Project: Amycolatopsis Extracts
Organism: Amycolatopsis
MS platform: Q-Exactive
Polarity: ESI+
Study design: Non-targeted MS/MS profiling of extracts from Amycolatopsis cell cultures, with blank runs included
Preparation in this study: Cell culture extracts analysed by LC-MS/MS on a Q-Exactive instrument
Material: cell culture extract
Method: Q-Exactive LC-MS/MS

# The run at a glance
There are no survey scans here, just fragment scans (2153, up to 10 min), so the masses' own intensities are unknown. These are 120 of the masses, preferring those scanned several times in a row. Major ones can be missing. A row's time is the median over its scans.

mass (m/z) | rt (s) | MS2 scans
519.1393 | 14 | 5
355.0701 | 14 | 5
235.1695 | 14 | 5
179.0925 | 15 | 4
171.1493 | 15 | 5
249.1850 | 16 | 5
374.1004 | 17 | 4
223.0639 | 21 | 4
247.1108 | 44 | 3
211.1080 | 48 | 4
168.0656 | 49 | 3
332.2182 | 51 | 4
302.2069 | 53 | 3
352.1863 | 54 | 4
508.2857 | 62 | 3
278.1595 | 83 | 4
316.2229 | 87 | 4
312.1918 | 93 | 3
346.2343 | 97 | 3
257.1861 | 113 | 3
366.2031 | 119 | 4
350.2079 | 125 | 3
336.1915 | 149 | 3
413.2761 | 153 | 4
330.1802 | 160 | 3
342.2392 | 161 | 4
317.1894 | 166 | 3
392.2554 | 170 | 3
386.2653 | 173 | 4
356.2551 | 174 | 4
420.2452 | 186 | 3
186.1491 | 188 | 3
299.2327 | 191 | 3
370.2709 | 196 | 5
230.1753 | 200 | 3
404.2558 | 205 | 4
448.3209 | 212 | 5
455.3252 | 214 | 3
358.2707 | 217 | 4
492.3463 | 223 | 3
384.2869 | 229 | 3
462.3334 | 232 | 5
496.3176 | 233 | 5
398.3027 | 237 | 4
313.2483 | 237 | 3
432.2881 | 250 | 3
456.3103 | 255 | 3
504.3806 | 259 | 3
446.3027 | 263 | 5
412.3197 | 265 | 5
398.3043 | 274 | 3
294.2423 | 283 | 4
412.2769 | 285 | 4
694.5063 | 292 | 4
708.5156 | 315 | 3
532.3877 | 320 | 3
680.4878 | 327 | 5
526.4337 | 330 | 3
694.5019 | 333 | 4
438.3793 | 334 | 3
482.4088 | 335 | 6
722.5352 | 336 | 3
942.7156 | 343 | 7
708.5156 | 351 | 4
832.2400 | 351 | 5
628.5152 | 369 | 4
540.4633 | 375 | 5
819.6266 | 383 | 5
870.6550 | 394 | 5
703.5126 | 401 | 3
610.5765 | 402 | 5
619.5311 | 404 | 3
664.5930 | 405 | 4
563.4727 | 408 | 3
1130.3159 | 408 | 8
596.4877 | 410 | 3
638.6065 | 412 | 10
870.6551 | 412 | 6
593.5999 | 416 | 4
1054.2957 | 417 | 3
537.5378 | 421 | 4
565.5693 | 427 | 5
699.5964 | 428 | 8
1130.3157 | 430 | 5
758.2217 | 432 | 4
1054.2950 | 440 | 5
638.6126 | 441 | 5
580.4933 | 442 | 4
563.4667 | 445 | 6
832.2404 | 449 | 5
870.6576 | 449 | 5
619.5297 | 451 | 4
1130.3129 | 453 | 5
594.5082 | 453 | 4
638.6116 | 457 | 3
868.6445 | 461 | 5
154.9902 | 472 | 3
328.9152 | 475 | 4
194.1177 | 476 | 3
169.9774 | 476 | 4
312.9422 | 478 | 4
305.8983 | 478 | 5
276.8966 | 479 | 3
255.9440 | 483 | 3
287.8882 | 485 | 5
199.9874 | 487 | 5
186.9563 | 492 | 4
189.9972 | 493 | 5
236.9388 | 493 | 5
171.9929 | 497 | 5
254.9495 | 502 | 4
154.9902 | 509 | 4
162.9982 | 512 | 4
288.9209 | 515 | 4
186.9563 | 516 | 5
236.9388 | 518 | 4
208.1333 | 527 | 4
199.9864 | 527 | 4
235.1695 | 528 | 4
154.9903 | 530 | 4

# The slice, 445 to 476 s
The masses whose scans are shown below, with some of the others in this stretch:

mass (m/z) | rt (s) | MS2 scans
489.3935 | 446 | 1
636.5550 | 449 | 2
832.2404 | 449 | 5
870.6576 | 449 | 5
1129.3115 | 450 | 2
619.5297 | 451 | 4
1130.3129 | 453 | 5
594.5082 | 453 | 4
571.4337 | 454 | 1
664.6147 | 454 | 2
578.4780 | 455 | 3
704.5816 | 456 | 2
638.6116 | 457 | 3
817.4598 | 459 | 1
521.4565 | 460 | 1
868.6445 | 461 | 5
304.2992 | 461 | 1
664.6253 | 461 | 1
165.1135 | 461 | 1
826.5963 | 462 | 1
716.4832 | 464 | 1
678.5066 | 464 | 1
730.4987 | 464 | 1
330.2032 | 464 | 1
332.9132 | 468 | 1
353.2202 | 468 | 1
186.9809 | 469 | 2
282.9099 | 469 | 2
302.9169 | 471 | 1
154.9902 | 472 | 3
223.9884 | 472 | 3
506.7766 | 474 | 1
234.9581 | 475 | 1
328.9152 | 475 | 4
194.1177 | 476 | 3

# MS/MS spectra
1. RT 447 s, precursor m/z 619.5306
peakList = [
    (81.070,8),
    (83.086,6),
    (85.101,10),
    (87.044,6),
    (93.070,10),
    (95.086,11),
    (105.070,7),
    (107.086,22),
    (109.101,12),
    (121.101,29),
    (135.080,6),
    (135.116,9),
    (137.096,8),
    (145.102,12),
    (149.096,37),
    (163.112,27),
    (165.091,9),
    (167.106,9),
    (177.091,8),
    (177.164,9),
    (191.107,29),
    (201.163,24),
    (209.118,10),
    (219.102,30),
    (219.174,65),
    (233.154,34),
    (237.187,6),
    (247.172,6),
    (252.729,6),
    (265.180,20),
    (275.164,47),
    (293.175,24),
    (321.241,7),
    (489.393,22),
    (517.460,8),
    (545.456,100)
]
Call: Best ion formula, uncertain: C39H71O5+. Another ion of the same compound would help confirm this.

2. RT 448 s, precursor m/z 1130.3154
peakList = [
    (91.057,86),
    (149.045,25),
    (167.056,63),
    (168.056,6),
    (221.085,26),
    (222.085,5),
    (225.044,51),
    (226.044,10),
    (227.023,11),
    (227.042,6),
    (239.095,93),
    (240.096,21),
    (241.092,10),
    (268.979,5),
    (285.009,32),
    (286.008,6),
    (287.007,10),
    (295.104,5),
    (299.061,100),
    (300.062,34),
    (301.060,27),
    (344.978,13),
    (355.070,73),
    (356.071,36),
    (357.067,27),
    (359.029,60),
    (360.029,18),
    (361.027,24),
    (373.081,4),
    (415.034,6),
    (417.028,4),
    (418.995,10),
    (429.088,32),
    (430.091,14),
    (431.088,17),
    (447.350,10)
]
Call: Likely siloxane background ion.

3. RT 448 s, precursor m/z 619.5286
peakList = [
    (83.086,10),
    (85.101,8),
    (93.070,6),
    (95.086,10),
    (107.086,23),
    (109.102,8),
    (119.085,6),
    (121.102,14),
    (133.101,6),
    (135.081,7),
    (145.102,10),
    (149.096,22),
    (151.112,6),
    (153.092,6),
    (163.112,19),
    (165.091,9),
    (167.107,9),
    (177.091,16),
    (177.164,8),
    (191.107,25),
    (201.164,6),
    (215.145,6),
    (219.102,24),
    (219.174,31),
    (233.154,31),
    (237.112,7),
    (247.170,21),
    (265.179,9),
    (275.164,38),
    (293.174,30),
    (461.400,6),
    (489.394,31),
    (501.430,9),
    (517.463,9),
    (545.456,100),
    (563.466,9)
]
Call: Best ion formula, uncertain: C39H71O5+. Another ion of the same compound would help confirm this.

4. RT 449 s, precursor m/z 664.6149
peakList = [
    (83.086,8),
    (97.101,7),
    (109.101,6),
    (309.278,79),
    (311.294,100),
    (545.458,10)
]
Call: By mass alone: 109.101 C8H13+, 97.101 C7H13+, 83.086 C6H11+. Formula candidates: C42H83NO2P+, score 0.18; C44H78N3O+, score 0.12. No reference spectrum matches.

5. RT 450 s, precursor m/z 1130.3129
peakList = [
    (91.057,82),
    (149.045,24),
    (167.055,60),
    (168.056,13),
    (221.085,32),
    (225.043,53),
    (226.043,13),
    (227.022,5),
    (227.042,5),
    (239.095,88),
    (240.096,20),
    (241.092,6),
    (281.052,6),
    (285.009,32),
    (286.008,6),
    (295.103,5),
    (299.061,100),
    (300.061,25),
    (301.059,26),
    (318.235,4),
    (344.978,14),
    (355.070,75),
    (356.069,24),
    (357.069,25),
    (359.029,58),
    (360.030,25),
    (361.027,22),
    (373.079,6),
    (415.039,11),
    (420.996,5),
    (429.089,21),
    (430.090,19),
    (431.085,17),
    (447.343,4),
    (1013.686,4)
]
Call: Likely siloxane background ion.

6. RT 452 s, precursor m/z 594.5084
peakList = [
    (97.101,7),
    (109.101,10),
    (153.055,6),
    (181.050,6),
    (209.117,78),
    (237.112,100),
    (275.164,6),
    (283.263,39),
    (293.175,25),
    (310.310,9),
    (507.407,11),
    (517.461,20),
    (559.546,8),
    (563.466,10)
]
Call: Neutral losses: CH5N to 563.466. Ion C36H68NO5+, likely [M+NH4]+ of C36H64O5; structure open. A better scan would help confirm this.

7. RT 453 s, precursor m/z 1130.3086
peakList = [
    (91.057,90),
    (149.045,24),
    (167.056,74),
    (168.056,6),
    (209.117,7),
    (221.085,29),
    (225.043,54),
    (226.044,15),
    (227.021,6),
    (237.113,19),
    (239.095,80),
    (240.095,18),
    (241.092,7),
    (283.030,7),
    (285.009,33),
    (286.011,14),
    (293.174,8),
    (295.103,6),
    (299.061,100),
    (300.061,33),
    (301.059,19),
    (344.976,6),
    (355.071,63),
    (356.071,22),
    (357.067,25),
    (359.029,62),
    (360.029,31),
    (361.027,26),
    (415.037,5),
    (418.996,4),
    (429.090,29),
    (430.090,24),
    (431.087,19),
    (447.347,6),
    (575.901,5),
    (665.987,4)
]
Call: Likely siloxane background ion.

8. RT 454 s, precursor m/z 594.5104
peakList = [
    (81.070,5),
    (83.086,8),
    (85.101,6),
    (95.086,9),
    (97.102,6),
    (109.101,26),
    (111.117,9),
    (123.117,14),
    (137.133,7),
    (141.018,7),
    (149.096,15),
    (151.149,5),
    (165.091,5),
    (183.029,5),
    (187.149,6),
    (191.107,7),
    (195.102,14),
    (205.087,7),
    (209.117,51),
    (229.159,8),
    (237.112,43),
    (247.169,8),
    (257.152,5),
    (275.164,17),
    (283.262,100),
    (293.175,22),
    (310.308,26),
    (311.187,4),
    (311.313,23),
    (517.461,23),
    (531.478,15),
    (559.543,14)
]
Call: Fragments: 283.262 C18H35O2+, 237.112 C13H17O4+, 209.117 C12H17O3+, 109.101 C8H13+. Ion C36H68NO5+, likely [M+NH4]+ of C36H64O5; structure open.

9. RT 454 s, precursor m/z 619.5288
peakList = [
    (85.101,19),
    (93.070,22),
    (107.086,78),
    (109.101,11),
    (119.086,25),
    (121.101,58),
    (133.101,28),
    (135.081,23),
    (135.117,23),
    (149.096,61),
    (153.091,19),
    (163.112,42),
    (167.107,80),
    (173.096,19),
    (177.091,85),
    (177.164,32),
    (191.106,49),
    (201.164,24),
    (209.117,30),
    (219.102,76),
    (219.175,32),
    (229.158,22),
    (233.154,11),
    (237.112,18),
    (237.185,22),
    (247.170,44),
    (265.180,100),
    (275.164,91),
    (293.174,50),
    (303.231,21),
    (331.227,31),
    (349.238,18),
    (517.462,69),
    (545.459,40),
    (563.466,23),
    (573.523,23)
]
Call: Best ion formula, uncertain: C39H71O5+. Another ion of the same compound would help confirm this.

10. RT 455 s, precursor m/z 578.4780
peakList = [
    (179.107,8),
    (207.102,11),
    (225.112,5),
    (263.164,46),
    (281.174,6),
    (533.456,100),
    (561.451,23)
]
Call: Assigned ions: 561.451 C35H61O5+, 533.456 C34H61O4+, 263.164 C16H23O3+, 207.102 C12H15O3+. Ion C35H64NO5+, likely [M+NH4]+ of C35H60O5; structure open.

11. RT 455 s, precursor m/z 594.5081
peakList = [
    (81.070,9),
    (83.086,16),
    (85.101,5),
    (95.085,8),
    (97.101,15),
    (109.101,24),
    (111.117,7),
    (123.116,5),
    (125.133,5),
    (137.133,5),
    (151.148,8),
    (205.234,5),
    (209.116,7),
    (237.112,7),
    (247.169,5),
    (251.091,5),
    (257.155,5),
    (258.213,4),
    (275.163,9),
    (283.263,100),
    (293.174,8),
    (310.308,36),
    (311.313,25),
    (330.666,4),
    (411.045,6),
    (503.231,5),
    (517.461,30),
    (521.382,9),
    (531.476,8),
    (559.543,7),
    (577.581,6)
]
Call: Ion C36H68NO5+, likely [M+NH4]+ of C36H64O5; structure open.

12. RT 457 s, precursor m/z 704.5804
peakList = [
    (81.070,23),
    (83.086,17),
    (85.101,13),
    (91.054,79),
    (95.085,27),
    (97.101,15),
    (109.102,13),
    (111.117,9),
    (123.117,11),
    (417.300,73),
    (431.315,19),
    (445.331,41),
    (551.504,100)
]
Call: Ion C43H78NO6+, likely [M+NH4]+ of C43H74O6; structure open. Likely class: Glycerolipids.
Chance of each structure for C43H74O6 [M+NH4]+: CCCCCCCCCCCCCCCC(=O)OCC(COC(=O)CCCCCCCCCCCCCCC)OC(=O)Cc1ccccc1: 0.29; CCCCCCCCCCCCCCCC(=O)OCC(COC(=O)Cc1ccccc1)OC(=O)CCCCCCCCCCCCCCC (in silico): 0.09; none of these: 0.62

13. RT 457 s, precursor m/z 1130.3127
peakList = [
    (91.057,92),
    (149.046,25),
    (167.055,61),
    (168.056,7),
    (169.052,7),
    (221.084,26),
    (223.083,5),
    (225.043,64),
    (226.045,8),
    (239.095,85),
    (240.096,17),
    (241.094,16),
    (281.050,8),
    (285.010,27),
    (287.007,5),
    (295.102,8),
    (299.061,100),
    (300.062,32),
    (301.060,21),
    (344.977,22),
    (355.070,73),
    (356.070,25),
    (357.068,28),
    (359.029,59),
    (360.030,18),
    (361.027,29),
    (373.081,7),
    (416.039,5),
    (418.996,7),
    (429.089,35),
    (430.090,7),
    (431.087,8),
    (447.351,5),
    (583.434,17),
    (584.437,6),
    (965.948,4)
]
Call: Likely siloxane background ion.

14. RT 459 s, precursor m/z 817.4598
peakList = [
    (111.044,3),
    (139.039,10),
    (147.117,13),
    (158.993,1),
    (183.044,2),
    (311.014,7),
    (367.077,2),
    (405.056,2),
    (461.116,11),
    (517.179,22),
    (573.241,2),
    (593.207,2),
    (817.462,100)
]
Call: By mass alone: 147.117 C11H15+, 111.044 C6H7O2+. No confident formula. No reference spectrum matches.

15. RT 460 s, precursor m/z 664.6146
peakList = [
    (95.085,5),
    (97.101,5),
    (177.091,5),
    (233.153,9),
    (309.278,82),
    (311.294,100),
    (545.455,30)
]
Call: By mass alone: 97.101 C7H13+, 95.085 C7H11+. No confident formula. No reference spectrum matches.

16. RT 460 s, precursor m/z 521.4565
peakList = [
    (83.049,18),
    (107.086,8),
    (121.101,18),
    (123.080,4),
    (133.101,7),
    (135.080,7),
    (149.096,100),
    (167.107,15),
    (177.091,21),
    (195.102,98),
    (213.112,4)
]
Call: Fragment formulas: 195.102 C11H15O3+, 149.096 C10H13O+. Best ion formula, uncertain: C33H61O4+.

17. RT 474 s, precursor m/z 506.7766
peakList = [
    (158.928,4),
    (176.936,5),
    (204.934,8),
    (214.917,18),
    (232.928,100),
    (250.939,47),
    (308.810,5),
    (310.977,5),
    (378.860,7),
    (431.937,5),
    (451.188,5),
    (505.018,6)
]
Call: Likely inorganic or metal-containing ion.

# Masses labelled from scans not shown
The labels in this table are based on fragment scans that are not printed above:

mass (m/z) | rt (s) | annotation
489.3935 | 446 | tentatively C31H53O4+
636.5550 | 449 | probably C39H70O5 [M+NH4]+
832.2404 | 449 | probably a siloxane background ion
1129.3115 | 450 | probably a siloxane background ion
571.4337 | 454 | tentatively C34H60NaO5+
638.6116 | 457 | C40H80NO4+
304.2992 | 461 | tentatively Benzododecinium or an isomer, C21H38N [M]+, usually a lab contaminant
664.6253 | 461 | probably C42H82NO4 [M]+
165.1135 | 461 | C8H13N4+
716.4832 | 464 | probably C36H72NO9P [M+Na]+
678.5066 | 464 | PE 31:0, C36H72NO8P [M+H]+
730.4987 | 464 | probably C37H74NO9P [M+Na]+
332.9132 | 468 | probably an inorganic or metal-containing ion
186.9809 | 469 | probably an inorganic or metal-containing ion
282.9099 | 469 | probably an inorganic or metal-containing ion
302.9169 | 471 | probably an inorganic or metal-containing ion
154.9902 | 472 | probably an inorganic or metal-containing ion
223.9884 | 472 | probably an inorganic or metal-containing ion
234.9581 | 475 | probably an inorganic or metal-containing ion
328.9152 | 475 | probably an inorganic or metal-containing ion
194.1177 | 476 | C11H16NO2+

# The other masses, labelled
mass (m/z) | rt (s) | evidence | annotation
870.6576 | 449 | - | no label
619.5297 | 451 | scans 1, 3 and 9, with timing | probably [M+H]+ of the molecule that gives 636.5550 (C39H70O5)
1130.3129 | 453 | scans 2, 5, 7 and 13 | probably a siloxane background ion
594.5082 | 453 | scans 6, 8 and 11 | probably C36H64O5 [M+NH4]+
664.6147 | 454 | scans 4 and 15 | no label
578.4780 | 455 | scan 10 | probably C35H60O5 [M+NH4]+
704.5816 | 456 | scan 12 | probably C43H74O6 [M+NH4]+
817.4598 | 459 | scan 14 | no label
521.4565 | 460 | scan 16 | tentatively C33H61O4+
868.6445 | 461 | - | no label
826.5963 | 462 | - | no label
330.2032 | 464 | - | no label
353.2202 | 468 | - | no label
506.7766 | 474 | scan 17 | probably an inorganic or metal-containing ion

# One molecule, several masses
- At 449 s, 2 masses probably come from one molecule, C39H70O5: 636.5550 [M+NH4]+ and 619.5297 [M+H]+.